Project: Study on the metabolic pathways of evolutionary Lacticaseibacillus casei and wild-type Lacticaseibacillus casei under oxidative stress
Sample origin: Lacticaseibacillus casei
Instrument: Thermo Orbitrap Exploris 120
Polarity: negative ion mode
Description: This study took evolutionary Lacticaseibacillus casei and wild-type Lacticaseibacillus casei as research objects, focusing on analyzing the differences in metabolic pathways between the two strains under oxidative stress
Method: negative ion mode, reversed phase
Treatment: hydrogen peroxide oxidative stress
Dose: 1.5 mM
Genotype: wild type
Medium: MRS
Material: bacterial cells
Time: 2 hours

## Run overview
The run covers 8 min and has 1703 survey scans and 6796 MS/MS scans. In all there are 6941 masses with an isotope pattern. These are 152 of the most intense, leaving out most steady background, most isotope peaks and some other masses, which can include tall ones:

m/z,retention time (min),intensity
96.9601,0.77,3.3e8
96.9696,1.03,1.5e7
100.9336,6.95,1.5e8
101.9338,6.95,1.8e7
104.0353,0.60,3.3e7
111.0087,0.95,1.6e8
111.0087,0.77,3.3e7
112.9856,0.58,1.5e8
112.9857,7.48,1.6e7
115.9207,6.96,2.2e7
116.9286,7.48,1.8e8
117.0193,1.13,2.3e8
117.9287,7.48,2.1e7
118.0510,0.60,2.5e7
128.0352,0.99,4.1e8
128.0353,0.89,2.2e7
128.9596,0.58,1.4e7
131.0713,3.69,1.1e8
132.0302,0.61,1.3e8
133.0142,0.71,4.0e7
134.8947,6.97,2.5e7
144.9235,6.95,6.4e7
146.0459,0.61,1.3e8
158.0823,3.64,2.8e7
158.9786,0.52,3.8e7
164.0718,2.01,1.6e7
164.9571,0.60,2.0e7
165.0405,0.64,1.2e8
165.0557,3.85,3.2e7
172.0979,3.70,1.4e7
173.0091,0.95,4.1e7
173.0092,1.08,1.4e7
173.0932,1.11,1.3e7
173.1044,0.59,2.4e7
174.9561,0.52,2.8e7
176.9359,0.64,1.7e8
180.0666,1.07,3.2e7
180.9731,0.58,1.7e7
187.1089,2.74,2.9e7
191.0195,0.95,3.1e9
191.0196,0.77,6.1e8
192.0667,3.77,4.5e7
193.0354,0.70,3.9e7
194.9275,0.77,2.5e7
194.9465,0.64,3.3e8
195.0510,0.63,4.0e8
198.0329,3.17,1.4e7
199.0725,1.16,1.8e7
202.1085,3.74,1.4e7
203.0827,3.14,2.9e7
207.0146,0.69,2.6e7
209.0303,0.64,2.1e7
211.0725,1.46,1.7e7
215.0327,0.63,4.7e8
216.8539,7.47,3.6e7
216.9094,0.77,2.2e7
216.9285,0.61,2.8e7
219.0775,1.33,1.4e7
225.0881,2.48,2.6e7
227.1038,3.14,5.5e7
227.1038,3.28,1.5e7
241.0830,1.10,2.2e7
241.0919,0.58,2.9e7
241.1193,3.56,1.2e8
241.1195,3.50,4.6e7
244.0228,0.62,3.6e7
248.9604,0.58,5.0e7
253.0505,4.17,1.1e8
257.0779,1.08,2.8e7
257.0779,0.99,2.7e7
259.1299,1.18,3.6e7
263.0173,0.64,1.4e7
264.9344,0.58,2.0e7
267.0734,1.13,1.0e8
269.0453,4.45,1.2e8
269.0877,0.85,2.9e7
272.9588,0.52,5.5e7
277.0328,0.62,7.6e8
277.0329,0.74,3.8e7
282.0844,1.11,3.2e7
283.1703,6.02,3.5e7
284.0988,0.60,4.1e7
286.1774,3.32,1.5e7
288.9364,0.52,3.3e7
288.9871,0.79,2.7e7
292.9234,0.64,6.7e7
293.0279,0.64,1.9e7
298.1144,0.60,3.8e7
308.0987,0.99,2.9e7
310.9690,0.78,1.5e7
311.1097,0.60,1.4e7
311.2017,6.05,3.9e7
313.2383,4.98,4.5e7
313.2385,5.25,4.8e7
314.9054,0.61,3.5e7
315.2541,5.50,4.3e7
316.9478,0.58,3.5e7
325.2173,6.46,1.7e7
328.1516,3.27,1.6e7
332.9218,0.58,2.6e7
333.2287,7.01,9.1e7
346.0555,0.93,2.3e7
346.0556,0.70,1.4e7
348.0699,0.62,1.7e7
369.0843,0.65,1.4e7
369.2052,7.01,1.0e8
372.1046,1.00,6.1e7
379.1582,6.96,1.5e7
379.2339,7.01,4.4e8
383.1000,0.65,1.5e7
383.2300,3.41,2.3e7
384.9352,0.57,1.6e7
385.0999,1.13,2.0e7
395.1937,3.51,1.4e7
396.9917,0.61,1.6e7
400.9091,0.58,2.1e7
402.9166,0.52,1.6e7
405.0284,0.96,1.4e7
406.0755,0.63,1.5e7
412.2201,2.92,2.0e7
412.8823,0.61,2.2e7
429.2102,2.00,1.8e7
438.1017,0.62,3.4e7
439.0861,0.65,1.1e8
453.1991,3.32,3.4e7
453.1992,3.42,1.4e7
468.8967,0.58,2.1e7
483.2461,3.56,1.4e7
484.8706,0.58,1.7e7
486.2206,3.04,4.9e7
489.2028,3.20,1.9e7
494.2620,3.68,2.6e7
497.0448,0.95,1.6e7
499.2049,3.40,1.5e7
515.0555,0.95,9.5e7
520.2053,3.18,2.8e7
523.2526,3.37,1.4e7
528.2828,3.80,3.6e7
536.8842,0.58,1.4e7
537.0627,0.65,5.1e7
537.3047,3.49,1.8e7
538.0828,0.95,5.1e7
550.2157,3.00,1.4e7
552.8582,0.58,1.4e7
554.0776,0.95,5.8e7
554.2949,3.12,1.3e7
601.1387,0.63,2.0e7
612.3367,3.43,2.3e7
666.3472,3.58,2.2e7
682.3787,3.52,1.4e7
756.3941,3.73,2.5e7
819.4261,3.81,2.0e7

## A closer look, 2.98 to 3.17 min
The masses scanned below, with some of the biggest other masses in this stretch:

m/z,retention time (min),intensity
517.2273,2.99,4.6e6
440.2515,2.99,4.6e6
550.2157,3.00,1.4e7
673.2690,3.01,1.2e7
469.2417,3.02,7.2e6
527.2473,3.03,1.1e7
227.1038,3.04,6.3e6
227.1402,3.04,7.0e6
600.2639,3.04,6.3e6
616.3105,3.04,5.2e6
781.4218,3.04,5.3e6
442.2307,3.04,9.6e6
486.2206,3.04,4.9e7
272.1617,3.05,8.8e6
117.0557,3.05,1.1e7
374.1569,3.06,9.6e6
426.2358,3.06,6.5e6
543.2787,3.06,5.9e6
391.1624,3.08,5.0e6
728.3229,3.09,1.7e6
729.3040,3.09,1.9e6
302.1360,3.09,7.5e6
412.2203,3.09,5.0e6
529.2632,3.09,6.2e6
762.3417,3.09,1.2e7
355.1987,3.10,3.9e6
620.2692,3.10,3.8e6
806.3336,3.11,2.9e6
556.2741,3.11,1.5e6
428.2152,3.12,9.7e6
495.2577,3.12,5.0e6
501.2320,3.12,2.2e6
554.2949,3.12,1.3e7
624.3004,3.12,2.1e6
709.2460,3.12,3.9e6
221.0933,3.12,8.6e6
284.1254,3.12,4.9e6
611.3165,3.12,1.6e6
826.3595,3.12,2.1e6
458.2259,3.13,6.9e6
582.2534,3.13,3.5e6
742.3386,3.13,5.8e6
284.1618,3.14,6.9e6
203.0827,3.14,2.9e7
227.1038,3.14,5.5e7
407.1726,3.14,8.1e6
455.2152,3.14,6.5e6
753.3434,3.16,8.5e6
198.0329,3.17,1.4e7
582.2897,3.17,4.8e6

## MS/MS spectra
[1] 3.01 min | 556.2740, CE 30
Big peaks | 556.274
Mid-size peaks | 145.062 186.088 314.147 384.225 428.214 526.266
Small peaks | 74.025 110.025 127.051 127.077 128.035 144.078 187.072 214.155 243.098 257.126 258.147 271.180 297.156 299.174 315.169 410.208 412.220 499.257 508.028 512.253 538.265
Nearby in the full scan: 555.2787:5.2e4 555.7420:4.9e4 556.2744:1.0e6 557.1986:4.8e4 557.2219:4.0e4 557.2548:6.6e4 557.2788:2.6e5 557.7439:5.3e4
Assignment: Small ions: 145.062 C5H9N2O3-, 144.078 C5H10N3O2-, 127.051 C5H7N2O2-, 110.025 C5H4NO2-, 74.025 C2H4NO2-. Formula: undetermined. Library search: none.

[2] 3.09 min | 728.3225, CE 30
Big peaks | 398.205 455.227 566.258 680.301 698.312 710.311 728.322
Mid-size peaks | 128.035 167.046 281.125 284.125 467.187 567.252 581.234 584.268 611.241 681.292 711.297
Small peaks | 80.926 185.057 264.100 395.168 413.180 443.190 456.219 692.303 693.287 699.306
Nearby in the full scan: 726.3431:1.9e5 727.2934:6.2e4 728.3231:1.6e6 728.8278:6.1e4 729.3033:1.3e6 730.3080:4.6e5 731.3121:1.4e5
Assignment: Ion C29H46N9O13-, likely [M-H]- of C29H47N9O13; structure open.
Peak assignments:
  128.035: C5H6NO3-
  167.046: C7H7N2O3-
  185.057: C7H9N2O4-
  264.100: C13H10N7-
  284.125: C12H18N3O5-
  395.168: C16H23N6O6-
  398.205: C17H28N5O6-
  413.180: C16H25N6O7-
  443.190: C17H27N6O8-
  455.227: C19H31N6O7-
  584.268: C24H38N7O10- (loss of C5H8N2O3)
  680.301: C28H42N9O11- (loss of CH4O2)
  692.303: C29H42N9O11- (loss of 2 H2O)
  698.312: C28H44N9O12- (loss of CH2O)
  710.311: C29H44N9O12- (loss of H2O)
  711.297: C29H43N8O13- (loss of NH3)
  728.322: C29H46N9O13- precursor

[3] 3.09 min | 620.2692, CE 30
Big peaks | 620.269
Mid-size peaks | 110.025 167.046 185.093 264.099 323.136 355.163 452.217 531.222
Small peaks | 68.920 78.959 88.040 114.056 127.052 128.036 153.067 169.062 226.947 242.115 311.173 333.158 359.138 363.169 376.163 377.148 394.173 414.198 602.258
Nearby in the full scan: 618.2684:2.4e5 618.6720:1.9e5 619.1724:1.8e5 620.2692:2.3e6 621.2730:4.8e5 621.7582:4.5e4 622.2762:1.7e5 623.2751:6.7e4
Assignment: Ion C27H38N7O10-, likely [M-H]- of C27H39N7O10; structure open. Class: Polypeptides.
Peak assignments:
  88.040: C3H6NO2-
  110.025: C5H4NO2-
  114.056: C5H8NO2-
  127.052: C5H7N2O2-
  128.036: C5H6NO3-
  153.067: C7H9N2O2-
  167.046: C7H7N2O3-
  169.062: C7H9N2O3-
  185.093: C8H13N2O3-
  264.099: C12H14N3O4-
  311.173: C14H23N4O4-
  323.136: C14H19N4O5-
  355.163: C15H23N4O6-
  376.163: C17H22N5O5-
  377.148: C17H21N4O6-
  531.222: C24H31N6O8- (loss of C3H7NO2)
  602.258: C27H36N7O9- (loss of H2O)
  620.269: C27H38N7O10- precursor
Structure candidates for C27H39N7O10 [M-H]-, most likely first:
  CC(NC(=O)C1CCCN1C(=O)CNC(=O)C1CC(O)CN1C(=O)C1CCCN1C(=O)CNC(=O)C1CCC(=O)N1)C(=O)O (in silico), p=0.20
  none of these, p=0.80

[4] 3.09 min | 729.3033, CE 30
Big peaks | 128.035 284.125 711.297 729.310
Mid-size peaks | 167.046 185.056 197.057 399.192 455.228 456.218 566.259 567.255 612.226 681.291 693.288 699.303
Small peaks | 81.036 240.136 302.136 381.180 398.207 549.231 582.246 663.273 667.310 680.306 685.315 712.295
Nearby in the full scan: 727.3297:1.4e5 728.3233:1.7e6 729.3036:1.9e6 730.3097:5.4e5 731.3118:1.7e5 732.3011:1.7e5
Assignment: Small ions: 128.035 C5H6NO3-. Formula: undetermined. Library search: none.

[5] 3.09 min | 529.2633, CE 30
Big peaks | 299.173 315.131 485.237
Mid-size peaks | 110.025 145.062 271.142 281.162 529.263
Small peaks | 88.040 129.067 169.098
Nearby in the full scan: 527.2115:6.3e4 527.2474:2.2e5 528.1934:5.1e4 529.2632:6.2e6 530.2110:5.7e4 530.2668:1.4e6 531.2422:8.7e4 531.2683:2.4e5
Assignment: Ion C22H37N6O9-, likely [M-H]- of C22H38N6O9; structure open.
Peak assignments:
  88.040: C3H6NO2-
  110.025: C5H4NO2-
  129.067: C5H9N2O2-
  145.062: C5H9N2O3-
  169.098: C8H13N2O2-
  271.142: C11H19N4O4-
  281.162: C13H21N4O3-
  299.173: C13H23N4O4-
  315.131: C12H19N4O6-
  485.237: C20H33N6O8- (loss of C2H4O)
  529.263: C22H37N6O9- precursor

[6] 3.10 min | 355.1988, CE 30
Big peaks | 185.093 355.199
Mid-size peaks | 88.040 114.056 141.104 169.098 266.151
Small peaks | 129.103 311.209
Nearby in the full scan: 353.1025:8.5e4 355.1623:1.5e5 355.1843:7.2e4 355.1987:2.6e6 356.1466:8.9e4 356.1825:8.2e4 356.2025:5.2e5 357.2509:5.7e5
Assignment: Ion C16H27N4O5-, likely [M-H]- of C16H28N4O5; structure open. Class: Polypeptides.
Peak assignments:
  88.040: C3H6NO2-
  114.056: C5H8NO2-
  129.103: C6H13N2O-
  141.104: C7H13N2O-
  169.098: C8H13N2O2- (loss of C8H14N2O3)
  185.093: C8H13N2O3- (loss of C8H14N2O2)
  266.151: C13H20N3O3- (loss of C3H7NO2)
  311.209: C15H27N4O3- (loss of CO2)
  355.199: C16H27N4O5- precursor
Structure candidates for C16H28N4O5 [M-H]-, most likely first:
  CCC(C)C(N)C(=O)NCC(=O)N1CCCC1C(=O)NC(C)C(=O)O (in silico), p=0.09
  CC(C)CC(N)C(=O)NCC(=O)N1CCCC1C(=O)NC(C)C(=O)O (in silico), p=0.05
  none of these, p=0.86

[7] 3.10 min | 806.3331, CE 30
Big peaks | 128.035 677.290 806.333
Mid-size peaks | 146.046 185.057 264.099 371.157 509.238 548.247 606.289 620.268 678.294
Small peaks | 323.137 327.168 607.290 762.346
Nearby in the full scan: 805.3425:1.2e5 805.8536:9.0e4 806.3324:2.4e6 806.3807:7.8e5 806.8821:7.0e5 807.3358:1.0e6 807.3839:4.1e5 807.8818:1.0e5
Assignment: Ion formula probably C34H48N9O14-.
Peak assignments:
  128.035: C5H6NO3-
  146.046: C5H8NO4-
  185.057: C7H9N2O4-
  264.099: C12H14N3O4-
  371.157: C15H23N4O7-
  677.290: C29H41N8O11- (loss of C5H7NO3)
  806.333: C34H48N9O14- precursor

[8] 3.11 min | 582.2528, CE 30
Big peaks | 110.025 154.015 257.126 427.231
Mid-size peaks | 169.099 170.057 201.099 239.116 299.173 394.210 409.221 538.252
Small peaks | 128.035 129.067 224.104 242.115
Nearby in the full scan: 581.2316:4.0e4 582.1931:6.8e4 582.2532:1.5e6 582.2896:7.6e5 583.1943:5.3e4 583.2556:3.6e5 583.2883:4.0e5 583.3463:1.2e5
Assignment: The ion is C24H36N7O10-.
Peak assignments:
  110.025: C5H4NO2-
  128.035: C5H6NO3-
  129.067: C5H9N2O2-
  154.015: C6H4NO4-
  169.099: C8H13N2O2-
  170.057: C6H8N3O3-
  201.099: C7H13N4O3-
  224.104: C10H14N3O3-
  257.126: C10H17N4O4-
  299.173: C13H23N4O4-
  394.210: C18H28N5O5- (loss of C6H8N2O5)
  409.221: C18H29N6O5- (loss of C6H7NO5)
  427.231: C18H31N6O6- (loss of C6H5NO4)

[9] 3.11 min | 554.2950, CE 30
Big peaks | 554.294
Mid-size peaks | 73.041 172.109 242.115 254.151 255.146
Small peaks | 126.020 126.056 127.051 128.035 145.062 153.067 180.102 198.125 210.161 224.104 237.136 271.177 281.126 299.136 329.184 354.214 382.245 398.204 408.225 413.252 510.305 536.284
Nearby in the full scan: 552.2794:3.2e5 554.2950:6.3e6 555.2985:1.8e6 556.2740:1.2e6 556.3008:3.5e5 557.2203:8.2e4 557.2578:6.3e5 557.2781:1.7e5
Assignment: The ion is C24H40N7O8-. Class: Polypeptides.
Peak assignments:
  73.041: C2H5N2O-
  126.020: C5H4NO3-
  126.056: C6H8NO2-
  127.051: C5H7N2O2-
  128.035: C5H6NO3-
  145.062: C5H9N2O3-
  153.067: C7H9N2O2-
  172.109: C7H14N3O2-
  180.102: C8H12N4O-•
  198.125: C9H16N3O2-
  210.161: C11H20N3O-
  224.104: C10H14N3O3-
  237.136: C11H17N4O2-
  242.115: C10H16N3O4-
  254.151: C12H20N3O3-
  255.146: C11H19N4O3-
  271.177: C12H23N4O3-
  281.126: C12H17N4O4-
  299.136: C12H19N4O5-
  329.184: C14H25N4O5-
  398.204: C17H28N5O6- (loss of C7H12N2O2)
  408.225: C19H30N5O5- (loss of C5H10N2O3)
  413.252: C18H33N6O5- (loss of C6H7NO3)
  510.305: C23H40N7O6- (loss of CO2)
  536.284: C24H38N7O7- (loss of H2O)
  554.294: C24H40N7O8- precursor

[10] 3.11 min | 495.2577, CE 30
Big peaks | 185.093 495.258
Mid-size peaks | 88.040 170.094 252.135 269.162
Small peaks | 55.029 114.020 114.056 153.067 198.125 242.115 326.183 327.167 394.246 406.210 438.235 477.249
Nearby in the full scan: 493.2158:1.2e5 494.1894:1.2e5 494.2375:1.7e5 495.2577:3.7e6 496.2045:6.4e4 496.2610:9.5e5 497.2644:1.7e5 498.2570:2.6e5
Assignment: [M-H]- of C22H36N6O7; probably CC(NC(=O)C1CCCN1C(=O)CNC(=O)C(NC(=O)C1CCCN1C(=O)CN)C(C)C)C(=O)O or a near isomer.
Peak assignments:
  55.029: C2H3N2-
  88.040: C3H6NO2-
  114.020: C4H4NO3-
  114.056: C5H8NO2-
  153.067: C7H9N2O2-
  170.094: C7H12N3O2-
  185.093: C8H13N2O3-
  198.125: C9H16N3O2-
  242.115: C10H16N3O4-
  252.135: C12H18N3O3-
  269.162: C12H21N4O3-
  326.183: C14H24N5O4- (loss of C8H11NO3)
  327.167: C14H23N4O5- (loss of C8H12N2O2)
  394.246: C19H32N5O4- (loss of C3H3NO3)
  406.210: C19H28N5O5- (loss of C3H7NO2)
  438.235: C20H32N5O6- (loss of C2H3NO)
  495.258: C22H35N6O7- precursor

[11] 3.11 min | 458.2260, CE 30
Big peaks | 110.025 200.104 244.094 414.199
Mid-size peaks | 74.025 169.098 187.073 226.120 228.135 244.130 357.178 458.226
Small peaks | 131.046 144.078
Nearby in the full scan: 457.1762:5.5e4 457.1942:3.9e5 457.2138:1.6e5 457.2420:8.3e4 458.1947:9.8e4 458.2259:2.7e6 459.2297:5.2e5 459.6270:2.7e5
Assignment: The ion is C19H32N5O8-.
Peak assignments:
  74.025: C2H4NO2-
  110.025: C5H4NO2-
  131.046: C4H7N2O3-
  144.078: C5H10N3O2-
  169.098: C8H13N2O2-
  187.073: C7H11N2O4-
  200.104: C8H14N3O3-
  226.120: C10H16N3O3-
  228.135: C10H18N3O3-
  244.094: C9H14N3O5-
  244.130: C10H18N3O4-
  357.178: C15H25N4O6- (loss of C4H7NO2)
  414.199: C17H28N5O7- (loss of C2H4O)
  458.226: C19H32N5O8- precursor

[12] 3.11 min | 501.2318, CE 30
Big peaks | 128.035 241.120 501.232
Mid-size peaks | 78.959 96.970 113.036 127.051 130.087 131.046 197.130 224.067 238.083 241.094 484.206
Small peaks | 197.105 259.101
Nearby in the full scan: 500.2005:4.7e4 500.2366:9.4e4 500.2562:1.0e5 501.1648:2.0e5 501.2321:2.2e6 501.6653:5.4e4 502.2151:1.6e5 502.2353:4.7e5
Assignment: Small ions: 130.087 C6H12NO2-, 128.035 C5H6NO3-, 127.051 C5H7N2O2-, 113.036 C4H5N2O2-. Formula: undetermined. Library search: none.

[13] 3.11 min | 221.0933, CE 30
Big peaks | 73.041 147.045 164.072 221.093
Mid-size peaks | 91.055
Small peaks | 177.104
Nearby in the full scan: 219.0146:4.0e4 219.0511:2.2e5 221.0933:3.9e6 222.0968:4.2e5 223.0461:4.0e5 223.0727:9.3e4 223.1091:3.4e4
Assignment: The ion is C11H13N2O3-.
Peak assignments:
  73.041: C2H5N2O- (loss of C9H8O2)
  91.055: C7H7- (loss of C4H6N2O3)
  147.045: C9H7O2- (loss of C2H6N2O)
  164.072: C9H10NO2- (loss of C2H3NO)
  177.104: C10H13N2O- (loss of CO2)
  221.093: C11H13N2O3- precursor

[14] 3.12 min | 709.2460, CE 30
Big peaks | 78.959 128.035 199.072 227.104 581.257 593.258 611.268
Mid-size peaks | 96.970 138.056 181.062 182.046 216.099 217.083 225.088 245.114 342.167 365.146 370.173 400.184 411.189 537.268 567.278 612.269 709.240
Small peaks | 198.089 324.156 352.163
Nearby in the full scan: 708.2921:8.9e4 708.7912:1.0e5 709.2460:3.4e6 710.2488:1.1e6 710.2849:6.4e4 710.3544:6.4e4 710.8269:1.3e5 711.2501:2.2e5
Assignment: Losses from the precursor: H3PO4 to 611.268. Small ions: 138.056 C7H8NO2-, 128.035 C5H6NO3-. Formula: undetermined. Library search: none.

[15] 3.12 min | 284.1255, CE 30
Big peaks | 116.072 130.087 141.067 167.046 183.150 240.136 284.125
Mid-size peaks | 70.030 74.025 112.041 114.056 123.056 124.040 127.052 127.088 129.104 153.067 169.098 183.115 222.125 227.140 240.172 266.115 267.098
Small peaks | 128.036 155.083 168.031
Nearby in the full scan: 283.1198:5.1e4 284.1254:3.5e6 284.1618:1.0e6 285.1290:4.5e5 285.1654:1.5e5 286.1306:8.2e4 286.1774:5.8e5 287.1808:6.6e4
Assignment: The ion is C12H18N3O5-.
Peak assignments:
  70.030: C3H4NO-
  74.025: C2H4NO2-
  112.041: C5H6NO2- (loss of C7H12N2O3)
  114.056: C5H8NO2- (loss of C7H10N2O3)
  116.072: C5H10NO2- (loss of C7H8N2O3)
  123.056: C6H7N2O- (loss of C6H11NO4)
  124.040: C6H6NO2- (loss of C6H12N2O3)
  127.052: C5H7N2O2- (loss of C7H11NO3)
  127.088: C6H11N2O- (loss of C6H7NO4)
  128.036: C5H6NO3- (loss of C7H12N2O2)
  129.104: C6H13N2O- (loss of C6H5NO4)
  130.087: C6H12NO2- (loss of C6H6N2O3)
  141.067: C6H9N2O2- (loss of C6H9NO3)
  153.067: C7H9N2O2- (loss of C5H9NO3)
  155.083: C7H11N2O2- (loss of C5H7NO3)
  167.046: C7H7N2O3- (loss of C5H11NO2)
  168.031: C7H6NO4- (loss of C5H12N2O)
  169.098: C8H13N2O2- (loss of C4H5NO3)
  222.125: C11H16N3O2- (loss of CH2O3)
  240.136: C11H18N3O3- (loss of CO2)
  266.115: C12H16N3O4- (loss of H2O)
  267.098: C12H15N2O5- (loss of NH3)
  284.125: C12H18N3O5- precursor

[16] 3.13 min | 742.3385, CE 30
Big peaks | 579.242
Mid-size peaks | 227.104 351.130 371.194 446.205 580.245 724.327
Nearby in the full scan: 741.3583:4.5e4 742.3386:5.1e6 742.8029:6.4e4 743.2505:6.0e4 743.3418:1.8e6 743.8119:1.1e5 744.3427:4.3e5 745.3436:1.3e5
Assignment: Losses from the precursor: H2O to 724.327. Formula candidates: C38H52N3O10S-, score 0.12. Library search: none.

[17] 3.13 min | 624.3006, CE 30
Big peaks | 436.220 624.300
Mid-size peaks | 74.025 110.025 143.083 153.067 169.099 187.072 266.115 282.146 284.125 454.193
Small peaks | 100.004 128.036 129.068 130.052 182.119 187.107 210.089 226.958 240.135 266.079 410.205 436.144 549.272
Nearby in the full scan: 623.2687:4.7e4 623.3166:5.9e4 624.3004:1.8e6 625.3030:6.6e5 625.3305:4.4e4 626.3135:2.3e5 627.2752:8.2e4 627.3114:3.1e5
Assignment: Ion C27H42N7O10-, likely [M-H]- of C27H43N7O10; structure open.
Peak assignments:
  74.025: C2H4NO2-
  100.004: C3H2NO3-
  110.025: C5H4NO2-
  128.036: C5H6NO3-
  129.068: C5H9N2O2-
  130.052: C5H8NO3-
  143.083: C6H11N2O2-
  153.067: C7H9N2O2-
  169.099: C8H13N2O2-
  182.119: C10H16NO2-
  187.072: C7H11N2O4-
  210.089: C9H12N3O3-
  240.135: C11H18N3O3-
  266.079: C12H8N7O-
  266.115: C12H16N3O4-
  282.146: C13H20N3O4-
  284.125: C12H18N3O5-
  410.205: C18H28N5O6-
  436.144: C13H22N7O10- (loss of C14H20)
  436.220: C20H30N5O6- (loss of C7H12N2O4)
  454.193: C19H28N5O8- (loss of C8H14N2O2)
  624.300: C27H42N7O10- precursor

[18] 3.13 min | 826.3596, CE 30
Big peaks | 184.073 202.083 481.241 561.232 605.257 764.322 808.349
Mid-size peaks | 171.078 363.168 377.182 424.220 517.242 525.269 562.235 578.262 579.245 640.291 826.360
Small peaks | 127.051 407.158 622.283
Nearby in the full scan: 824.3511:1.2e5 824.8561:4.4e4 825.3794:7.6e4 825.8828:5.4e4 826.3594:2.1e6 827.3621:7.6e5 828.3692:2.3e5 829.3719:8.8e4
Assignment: Ion formula probably C34H52N9O15-.
Peak assignments:
  127.051: C5H7N2O2-
  171.078: C7H11N2O3-
  184.073: C7H10N3O3-
  202.083: C7H12N3O4-
  517.242: C24H33N6O7-
  525.269: C23H37N6O8-
  640.291: C22H42N9O13- (loss of C12H10O2)
  764.322: C32H46N9O13- (loss of C2H6O2)
  808.349: C34H50N9O14- (loss of H2O)
  826.360: C34H52N9O15- precursor

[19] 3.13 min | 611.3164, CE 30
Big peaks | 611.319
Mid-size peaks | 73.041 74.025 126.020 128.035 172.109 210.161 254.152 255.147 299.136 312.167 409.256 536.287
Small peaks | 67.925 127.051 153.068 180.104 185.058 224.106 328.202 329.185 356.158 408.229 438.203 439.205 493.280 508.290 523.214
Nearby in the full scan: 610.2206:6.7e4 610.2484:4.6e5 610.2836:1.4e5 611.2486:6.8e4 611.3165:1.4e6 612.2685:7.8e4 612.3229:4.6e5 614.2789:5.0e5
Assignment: Ion formula probably C26H43N8O9-.
Peak assignments:
  73.041: C2H5N2O-
  74.025: C2H4NO2-
  126.020: C5H4NO3-
  127.051: C5H7N2O2-
  128.035: C5H6NO3-
  153.068: C7H9N2O2-
  172.109: C7H14N3O2-
  180.104: C10H14NO2-
  185.058: C8H5N6-
  210.161: C11H20N3O-
  224.106: C12H16O4-•
  254.152: C12H20N3O3-
  255.147: C11H19N4O3-
  299.136: C12H19N4O5-
  312.167: C12H26NO8-
  328.202: C17H24N6O-•
  356.158: C14H22N5O6-
  439.205: C17H27N8O6- (loss of C9H16O3)
  611.319: C26H43N8O9- precursor

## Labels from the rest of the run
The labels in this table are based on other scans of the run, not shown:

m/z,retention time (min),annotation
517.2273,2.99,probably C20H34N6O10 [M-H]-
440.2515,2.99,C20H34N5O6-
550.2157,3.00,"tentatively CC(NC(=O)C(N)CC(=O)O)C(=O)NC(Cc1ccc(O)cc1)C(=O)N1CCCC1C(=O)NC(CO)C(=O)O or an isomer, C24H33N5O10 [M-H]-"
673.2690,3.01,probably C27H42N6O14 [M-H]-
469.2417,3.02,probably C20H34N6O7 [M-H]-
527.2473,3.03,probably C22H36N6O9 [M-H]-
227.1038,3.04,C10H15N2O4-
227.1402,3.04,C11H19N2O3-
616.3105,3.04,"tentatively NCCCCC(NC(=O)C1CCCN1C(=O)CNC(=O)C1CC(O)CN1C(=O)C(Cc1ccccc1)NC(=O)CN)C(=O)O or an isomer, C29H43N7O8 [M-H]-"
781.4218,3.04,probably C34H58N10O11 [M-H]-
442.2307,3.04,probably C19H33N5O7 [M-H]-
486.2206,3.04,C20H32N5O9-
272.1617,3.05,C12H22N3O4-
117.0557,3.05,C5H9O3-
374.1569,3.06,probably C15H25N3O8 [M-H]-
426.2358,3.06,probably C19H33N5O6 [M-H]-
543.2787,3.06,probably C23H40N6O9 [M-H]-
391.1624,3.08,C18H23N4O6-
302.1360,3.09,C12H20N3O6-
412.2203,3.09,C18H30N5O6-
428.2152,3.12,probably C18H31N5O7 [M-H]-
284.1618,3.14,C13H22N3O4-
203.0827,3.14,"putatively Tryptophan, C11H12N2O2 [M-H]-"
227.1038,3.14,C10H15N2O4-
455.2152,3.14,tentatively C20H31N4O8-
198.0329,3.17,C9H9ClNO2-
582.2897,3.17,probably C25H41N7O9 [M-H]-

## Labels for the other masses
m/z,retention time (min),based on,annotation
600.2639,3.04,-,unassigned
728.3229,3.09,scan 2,probably C29H47N9O13 [M-H]-
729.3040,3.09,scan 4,unassigned
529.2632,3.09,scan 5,probably C22H38N6O9 [M-H]-
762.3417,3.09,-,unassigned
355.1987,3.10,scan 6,probably C16H28N4O5 [M-H]-
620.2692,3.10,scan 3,probably C27H39N7O10 [M-H]-
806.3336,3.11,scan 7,tentatively C34H48N9O14-
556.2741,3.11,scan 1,unassigned
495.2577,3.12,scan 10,"likely CC(NC(=O)C1CCCN1C(=O)CNC(=O)C(NC(=O)C1CCCN1C(=O)CN)C(C)C)C(=O)O or an isomer, C22H36N6O7 [M-H]-"
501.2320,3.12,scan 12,unassigned
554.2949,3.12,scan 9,C24H40N7O8-
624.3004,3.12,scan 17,probably C27H43N7O10 [M-H]-
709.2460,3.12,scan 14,unassigned
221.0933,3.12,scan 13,C11H13N2O3-
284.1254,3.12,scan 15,C12H18N3O5-
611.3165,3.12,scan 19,tentatively C26H43N8O9-
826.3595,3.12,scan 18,tentatively C34H52N9O15-
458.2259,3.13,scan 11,C19H32N5O8-
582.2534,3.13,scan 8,C24H36N7O10-
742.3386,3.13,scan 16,unassigned
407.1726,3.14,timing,probably [2M-H]- of the molecule that gives 203.0827 (putatively Tryptophan)
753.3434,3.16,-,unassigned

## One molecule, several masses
- At 3.14 min, 2 masses probably come from one molecule, putatively Tryptophan (C11H12N2O2): 203.0827 [M-H]- and 407.1726 [2M-H]-.